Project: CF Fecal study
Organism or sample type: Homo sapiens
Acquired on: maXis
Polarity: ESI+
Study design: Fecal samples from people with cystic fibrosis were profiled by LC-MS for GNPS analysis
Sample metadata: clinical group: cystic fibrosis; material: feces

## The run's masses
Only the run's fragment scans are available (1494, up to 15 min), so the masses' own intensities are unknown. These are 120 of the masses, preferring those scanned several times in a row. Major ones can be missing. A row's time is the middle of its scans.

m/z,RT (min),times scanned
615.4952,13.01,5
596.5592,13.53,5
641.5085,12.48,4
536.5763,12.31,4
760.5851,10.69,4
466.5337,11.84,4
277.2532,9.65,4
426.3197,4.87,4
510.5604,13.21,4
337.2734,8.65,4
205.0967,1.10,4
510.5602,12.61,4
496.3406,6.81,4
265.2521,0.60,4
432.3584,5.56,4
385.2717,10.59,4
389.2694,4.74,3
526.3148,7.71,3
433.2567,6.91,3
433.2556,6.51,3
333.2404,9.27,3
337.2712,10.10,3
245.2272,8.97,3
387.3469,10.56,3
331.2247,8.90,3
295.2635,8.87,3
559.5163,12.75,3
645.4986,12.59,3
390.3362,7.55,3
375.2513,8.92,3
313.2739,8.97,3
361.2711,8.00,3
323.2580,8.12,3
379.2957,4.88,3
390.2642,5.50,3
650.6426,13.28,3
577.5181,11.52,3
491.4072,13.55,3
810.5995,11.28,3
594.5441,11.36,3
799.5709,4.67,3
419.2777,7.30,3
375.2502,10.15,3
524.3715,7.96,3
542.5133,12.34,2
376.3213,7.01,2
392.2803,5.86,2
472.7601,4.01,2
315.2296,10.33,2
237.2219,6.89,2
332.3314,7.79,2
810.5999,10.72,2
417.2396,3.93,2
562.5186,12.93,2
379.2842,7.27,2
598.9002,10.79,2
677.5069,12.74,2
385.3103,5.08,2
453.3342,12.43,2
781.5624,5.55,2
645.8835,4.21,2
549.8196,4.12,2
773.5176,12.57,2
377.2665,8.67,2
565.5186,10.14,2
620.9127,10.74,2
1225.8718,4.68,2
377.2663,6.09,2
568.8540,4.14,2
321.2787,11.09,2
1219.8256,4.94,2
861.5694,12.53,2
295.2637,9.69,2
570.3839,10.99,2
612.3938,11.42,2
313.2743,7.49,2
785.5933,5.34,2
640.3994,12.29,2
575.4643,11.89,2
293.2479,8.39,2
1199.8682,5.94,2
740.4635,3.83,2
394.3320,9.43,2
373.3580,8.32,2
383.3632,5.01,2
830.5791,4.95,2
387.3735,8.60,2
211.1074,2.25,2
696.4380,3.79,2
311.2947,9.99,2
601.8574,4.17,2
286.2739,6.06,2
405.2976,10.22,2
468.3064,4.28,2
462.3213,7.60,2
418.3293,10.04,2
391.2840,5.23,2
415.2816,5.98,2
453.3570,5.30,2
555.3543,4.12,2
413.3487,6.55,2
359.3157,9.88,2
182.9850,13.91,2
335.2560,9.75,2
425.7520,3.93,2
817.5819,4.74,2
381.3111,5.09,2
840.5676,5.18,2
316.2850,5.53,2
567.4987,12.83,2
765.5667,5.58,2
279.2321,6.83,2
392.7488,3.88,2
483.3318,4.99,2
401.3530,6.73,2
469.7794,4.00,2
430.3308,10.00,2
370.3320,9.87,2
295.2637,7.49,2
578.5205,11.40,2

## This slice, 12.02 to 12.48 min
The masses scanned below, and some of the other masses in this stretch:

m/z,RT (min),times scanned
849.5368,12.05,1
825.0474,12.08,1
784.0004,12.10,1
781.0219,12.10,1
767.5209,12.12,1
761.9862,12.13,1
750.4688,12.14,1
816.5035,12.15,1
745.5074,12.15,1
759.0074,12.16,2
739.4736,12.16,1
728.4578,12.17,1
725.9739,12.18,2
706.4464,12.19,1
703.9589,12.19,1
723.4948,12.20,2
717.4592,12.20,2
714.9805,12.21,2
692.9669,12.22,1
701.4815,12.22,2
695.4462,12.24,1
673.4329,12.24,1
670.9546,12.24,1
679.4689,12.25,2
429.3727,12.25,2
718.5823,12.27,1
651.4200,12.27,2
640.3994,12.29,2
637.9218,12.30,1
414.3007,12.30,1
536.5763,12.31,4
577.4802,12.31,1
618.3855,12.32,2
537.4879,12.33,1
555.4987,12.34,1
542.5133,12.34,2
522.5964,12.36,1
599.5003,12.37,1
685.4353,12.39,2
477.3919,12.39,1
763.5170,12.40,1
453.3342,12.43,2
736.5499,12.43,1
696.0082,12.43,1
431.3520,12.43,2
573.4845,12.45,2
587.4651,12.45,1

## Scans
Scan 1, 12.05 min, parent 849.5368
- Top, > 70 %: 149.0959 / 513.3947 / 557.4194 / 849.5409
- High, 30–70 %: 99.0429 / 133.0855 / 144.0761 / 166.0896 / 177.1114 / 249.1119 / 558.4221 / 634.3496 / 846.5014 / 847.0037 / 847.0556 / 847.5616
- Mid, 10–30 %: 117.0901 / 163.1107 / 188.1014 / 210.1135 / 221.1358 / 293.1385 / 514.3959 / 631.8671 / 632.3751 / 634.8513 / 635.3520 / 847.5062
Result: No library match. No confident formula. Fragments with one fitting formula: 144.0761 C5H10N3O2+.

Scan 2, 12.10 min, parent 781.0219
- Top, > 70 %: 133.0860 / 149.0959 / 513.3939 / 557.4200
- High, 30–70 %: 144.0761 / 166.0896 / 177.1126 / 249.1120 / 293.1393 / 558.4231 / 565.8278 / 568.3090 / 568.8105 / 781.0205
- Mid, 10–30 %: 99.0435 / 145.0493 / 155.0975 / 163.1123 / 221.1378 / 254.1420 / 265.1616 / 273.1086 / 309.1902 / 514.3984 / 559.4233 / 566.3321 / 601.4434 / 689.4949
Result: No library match. No confident formula. Fragments with one fitting formula: 163.1123 C11H15O+, 144.0761 C5H10N3O2+.

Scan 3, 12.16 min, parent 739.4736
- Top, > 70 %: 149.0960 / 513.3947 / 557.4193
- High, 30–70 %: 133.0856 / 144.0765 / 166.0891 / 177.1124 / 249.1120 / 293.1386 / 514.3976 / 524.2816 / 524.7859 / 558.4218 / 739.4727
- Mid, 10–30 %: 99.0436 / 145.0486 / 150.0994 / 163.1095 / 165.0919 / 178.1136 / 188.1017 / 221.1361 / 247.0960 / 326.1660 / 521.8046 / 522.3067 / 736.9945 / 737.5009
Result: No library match. No confident formula. Fragments with one fitting formula: 165.0919 C10H13O2+.

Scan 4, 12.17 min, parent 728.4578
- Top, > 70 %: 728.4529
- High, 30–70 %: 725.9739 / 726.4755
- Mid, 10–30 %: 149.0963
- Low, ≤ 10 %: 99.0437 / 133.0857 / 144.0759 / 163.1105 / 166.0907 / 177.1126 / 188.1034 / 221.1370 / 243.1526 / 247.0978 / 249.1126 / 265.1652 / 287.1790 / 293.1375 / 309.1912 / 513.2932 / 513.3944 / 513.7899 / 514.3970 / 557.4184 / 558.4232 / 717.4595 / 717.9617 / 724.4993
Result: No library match. No confident formula. Fragments with one fitting formula: 149.0963 C10H13O+, 144.0759 C5H10N3O2+.

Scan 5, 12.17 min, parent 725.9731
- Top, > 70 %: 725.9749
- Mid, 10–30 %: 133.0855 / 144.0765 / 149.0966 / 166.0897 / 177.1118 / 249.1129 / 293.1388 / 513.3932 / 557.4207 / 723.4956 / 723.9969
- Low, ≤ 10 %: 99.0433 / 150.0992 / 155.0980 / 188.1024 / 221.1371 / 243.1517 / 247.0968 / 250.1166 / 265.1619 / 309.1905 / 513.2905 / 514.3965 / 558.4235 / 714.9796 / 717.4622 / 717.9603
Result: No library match. No confident formula. Fragments with one fitting formula: 149.0966 C10H13O+.

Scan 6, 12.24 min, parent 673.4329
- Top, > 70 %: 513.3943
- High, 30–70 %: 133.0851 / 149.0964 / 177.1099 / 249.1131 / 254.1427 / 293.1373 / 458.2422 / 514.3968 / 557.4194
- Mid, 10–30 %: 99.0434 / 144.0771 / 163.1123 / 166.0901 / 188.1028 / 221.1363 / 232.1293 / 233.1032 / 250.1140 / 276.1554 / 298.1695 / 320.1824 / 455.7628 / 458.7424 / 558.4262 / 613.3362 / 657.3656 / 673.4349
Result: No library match. No confident formula. Fragments with one fitting formula: 163.1123 C11H15O+, 149.0964 C10H13O+.

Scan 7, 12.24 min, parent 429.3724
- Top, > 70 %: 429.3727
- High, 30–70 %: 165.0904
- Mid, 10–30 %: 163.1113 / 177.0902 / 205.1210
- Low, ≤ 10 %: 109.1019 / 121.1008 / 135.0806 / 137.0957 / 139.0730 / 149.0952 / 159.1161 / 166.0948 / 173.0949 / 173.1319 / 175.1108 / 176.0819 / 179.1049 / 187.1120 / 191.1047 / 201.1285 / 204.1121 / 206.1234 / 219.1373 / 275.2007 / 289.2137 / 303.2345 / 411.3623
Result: The ion is C29H49O2+. Confidence 0.98. Class: Prenol lipids.
Peak formulas, by exact mass:
429.3727: precursor
205.1210: C13H17O2+
201.1285: C14H17O+
187.1120: C13H15O+
177.0902: C11H13O2+
175.1108: C12H15O+
173.1319: C13H17+
173.0949: C12H13O+
165.0904: C10H13O2+
163.1113: C11H15O+
159.1161: C12H15+
149.0952: C10H13O+
137.0957: C9H13O+
135.0806: C9H11O+

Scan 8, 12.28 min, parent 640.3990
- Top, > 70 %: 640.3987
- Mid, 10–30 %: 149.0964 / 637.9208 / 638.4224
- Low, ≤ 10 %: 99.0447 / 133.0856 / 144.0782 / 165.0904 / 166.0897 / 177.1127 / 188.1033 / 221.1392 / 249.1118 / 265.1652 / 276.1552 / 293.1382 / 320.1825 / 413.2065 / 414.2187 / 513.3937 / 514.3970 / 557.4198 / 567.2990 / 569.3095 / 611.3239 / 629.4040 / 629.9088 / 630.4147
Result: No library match. No confident formula. Fragments with one fitting formula: 149.0964 C10H13O+, 99.0447 C5H7O2+.

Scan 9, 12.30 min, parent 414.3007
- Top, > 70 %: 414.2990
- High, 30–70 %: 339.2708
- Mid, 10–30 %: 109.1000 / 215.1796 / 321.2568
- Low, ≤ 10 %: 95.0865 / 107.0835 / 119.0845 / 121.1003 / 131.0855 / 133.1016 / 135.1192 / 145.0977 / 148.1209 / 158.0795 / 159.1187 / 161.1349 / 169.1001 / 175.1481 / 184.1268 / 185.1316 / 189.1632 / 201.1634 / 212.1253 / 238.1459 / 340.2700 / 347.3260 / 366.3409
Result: The ion is C26H40NO3+.

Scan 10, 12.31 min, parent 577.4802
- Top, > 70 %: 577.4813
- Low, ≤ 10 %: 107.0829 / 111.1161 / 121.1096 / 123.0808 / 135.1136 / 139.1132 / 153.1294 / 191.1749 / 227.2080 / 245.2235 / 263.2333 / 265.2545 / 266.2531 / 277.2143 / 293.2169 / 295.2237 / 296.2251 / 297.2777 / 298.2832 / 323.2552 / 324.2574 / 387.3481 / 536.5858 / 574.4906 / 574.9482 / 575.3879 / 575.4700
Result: Ion formula probably C34H66NaO5+. This scan alone may not settle the call. Confidence 0.72.
Peak formulas, by exact mass:
577.4813: precursor
387.3481: C23H47O4+
323.2552: C18H36NaO3+
297.2777: C19H37O2+
295.2237: C16H32NaO3+
263.2333: C16H32NaO+
123.0808: C8H11O+
111.1161: C8H15+

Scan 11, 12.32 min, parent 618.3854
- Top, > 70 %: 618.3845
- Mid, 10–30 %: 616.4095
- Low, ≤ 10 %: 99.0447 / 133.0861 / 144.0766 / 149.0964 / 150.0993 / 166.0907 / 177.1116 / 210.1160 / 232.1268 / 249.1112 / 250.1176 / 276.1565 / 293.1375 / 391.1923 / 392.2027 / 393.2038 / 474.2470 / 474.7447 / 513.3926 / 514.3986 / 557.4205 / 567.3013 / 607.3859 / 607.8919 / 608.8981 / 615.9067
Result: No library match. No confident formula. Fragments with one fitting formula: 149.0964 C10H13O+, 133.0861 C6H13O3+, 99.0447 C5H7O2+.

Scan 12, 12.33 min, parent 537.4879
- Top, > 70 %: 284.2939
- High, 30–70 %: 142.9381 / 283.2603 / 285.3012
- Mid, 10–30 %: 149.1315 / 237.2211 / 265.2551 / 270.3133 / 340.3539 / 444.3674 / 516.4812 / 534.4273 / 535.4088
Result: Ion formula probably C34H65O4+.

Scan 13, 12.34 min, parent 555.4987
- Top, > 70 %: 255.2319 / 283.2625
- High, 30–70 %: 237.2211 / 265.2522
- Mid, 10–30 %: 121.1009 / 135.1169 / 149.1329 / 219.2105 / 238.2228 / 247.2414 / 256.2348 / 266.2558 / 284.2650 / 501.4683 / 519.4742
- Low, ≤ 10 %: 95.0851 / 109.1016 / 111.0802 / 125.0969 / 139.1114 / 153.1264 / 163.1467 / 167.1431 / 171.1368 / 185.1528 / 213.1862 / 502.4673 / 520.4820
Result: The ion is C34H67O5+. Confidence 0.99. Class: Fatty Acyls.
Peak formulas, by exact mass:
519.4742: C34H63O3+ loss of 2 H2O
501.4683: C34H61O2+ loss of 3 H2O
283.2625: C18H35O2+
265.2522: C18H33O+
255.2319: C16H31O2+
247.2414: C18H31+
237.2211: C16H29O+
219.2105: C16H27+
185.1528: C11H21O2+
171.1368: C10H19O2+
167.1431: C11H19O+
153.1264: C10H17O+
149.1329: C11H17+
139.1114: C9H15O+
135.1169: C10H15+
125.0969: C8H13O+
121.1009: C9H13+
111.0802: C7H11O+
109.1016: C8H13+
95.0851: C7H11+

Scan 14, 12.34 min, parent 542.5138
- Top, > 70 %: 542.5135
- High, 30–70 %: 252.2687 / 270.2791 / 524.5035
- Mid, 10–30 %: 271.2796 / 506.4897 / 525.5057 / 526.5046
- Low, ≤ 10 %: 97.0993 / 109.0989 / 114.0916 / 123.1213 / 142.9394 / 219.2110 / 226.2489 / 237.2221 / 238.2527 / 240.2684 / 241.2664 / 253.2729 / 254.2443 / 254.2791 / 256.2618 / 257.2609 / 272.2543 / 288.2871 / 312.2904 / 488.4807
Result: C33H68NO4+; most likely C33H67NO4 as [M+H]+. No structure assigned. Confidence 0.96. Class: Sphingolipids.
Peak formulas, by exact mass:
542.5135: precursor
524.5035: C33H66NO3+ loss of H2O
506.4897: C33H64NO2+ loss of 2 H2O
488.4807: C33H62NO+ loss of 3 H2O
312.2904: C19H38NO2+
270.2791: C17H36NO+
256.2618: C16H34NO+
252.2687: C17H34N+
240.2684: C16H34N+
238.2527: C16H32N+
237.2221: C16H29O+
219.2110: C16H27+
114.0916: C6H12NO+

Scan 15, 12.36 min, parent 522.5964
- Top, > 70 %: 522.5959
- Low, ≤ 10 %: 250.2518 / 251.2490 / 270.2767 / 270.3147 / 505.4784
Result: The ion is C36H76N+.

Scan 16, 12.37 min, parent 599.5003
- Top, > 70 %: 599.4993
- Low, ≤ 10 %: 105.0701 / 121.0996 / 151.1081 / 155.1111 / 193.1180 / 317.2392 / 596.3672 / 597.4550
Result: Ion formula probably C39H67O4+. This scan alone may not settle the call.

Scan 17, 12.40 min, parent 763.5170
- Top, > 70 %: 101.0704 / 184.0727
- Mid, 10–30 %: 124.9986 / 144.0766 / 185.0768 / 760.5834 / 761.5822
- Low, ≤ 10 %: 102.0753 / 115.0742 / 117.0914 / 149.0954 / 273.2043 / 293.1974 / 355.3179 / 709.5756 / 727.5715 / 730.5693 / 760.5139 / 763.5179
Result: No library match. No confident formula. Fragments with one fitting formula: 117.0914 C6H13O2+, 101.0704 C4H9N2O+.

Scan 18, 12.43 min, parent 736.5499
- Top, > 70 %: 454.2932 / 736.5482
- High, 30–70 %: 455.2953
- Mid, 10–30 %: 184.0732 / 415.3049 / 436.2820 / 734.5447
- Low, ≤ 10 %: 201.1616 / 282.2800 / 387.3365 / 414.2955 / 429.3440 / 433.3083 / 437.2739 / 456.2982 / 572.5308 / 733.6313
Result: C44H75NNaO6+; most likely C44H75NO6 as [M+Na]+. No structure assigned. Confidence 0.88. Class: Steroids and steroid derivatives.
Peak formulas, by exact mass:
736.5482: precursor
436.2820: C26H39NNaO3+
433.3083: C28H42NaO2+
414.2955: C24H41NNaO3+
282.2800: C18H36NO+
Structure candidates for C44H75NO6 [M+Na]+, most likely first:
CCCCCCCCC=CCCCCCCCC(=O)OC1CCC2(C)C(CCC3C2CC(O)C2(C)C(C(C)CCC(=O)NCC(=O)O)CCC32)C1 (in silico): 0.08
CCCCCCCCC=CCCCCCCCC(=O)OC1CC2C(CCC3CC(O)CCC32C)C2CCC(C(C)CCC(=O)NCC(=O)O)C12C (in silico): 0.05
CCCCCCCCC=CCCCCCCCC(=O)OC1CC2CC(O)CCC2(C)C2CCC3(C)C(C(C)CCC(=O)NCC(=O)O)CCC3C12 (in silico): 0.03
other: 0.84

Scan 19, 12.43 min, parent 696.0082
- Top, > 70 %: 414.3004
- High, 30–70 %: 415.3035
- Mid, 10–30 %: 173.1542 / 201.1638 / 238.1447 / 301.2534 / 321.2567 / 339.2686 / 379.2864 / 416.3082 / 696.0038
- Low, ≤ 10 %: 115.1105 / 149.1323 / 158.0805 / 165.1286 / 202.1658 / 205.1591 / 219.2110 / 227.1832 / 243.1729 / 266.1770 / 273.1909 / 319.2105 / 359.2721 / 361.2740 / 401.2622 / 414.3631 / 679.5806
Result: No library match. No confident formula. Fragments with one fitting formula: 173.1542 C10H21O2+, 149.1323 C11H17+.

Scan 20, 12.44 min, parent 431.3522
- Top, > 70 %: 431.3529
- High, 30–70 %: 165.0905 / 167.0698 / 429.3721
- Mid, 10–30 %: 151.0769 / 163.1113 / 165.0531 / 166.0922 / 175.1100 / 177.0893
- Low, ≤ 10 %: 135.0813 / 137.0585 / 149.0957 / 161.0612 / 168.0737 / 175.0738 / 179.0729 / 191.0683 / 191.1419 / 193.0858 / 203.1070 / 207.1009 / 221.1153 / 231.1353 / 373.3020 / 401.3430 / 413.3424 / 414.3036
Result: The ion is C28H47O3+. This scan alone may not settle the call.

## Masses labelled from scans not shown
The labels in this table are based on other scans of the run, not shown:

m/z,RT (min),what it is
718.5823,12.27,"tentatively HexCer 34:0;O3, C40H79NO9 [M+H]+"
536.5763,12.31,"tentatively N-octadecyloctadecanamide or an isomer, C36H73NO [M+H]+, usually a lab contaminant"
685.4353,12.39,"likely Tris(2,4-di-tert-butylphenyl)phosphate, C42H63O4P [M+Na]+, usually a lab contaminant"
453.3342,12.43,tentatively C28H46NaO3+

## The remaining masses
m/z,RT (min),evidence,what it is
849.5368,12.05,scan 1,unassigned
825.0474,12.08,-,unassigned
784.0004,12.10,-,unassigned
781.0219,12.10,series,"likely a PEG-type polymer or detergent, in a series 44.026 Da apart in neutral mass"
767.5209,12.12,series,"likely a PEG-type polymer or detergent, in a series 44.026 Da apart in neutral mass"
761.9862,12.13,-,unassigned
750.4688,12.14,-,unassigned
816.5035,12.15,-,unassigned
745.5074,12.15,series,"likely a PEG-type polymer or detergent, in a series 44.026 Da apart in neutral mass"
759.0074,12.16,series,"likely a PEG-type polymer or detergent, in a series 44.026 Da apart in neutral mass"
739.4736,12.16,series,"likely a PEG-type polymer or detergent, in a series 44.026 Da apart in neutral mass"
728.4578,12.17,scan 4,unassigned
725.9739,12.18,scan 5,unassigned
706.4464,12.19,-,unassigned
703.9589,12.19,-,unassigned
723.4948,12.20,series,"likely a PEG-type polymer or detergent, in a series 44.026 Da apart in neutral mass"
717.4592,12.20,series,"likely a PEG-type polymer or detergent, in a series 44.026 Da apart in neutral mass"
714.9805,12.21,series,"likely a PEG-type polymer or detergent, in a series 44.026 Da apart in neutral mass"
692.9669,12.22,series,"likely a PEG-type polymer or detergent, in a series 44.026 Da apart in neutral mass"
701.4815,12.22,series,"likely a PEG-type polymer or detergent, in a series 44.026 Da apart in neutral mass"
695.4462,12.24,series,"likely a PEG-type polymer or detergent, in a series 44.026 Da apart in neutral mass"
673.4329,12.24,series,"likely a PEG-type polymer or detergent, in a series 44.026 Da apart in neutral mass"
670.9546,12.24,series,"likely a PEG-type polymer or detergent, in a series 44.026 Da apart in neutral mass"
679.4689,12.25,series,"likely a PEG-type polymer or detergent, in a series 44.026 Da apart in neutral mass"
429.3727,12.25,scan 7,C29H49O2+
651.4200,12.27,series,"likely a PEG-type polymer or detergent, in a series 44.026 Da apart in neutral mass"
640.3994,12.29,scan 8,unassigned
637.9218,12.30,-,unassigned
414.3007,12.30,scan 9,probably C26H40NO3+
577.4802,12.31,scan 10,tentatively C34H66NaO5+
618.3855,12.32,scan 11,unassigned
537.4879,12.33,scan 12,tentatively C34H65O4+
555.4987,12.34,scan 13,C34H67O5+
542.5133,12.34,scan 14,probably C33H67NO4 [M+H]+
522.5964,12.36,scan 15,probably C36H76N+
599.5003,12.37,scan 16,tentatively C39H67O4+
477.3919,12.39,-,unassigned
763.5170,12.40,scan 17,unassigned
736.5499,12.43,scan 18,probably C44H75NO6 [M+Na]+
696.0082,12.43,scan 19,unassigned
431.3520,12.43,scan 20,probably C28H47O3+
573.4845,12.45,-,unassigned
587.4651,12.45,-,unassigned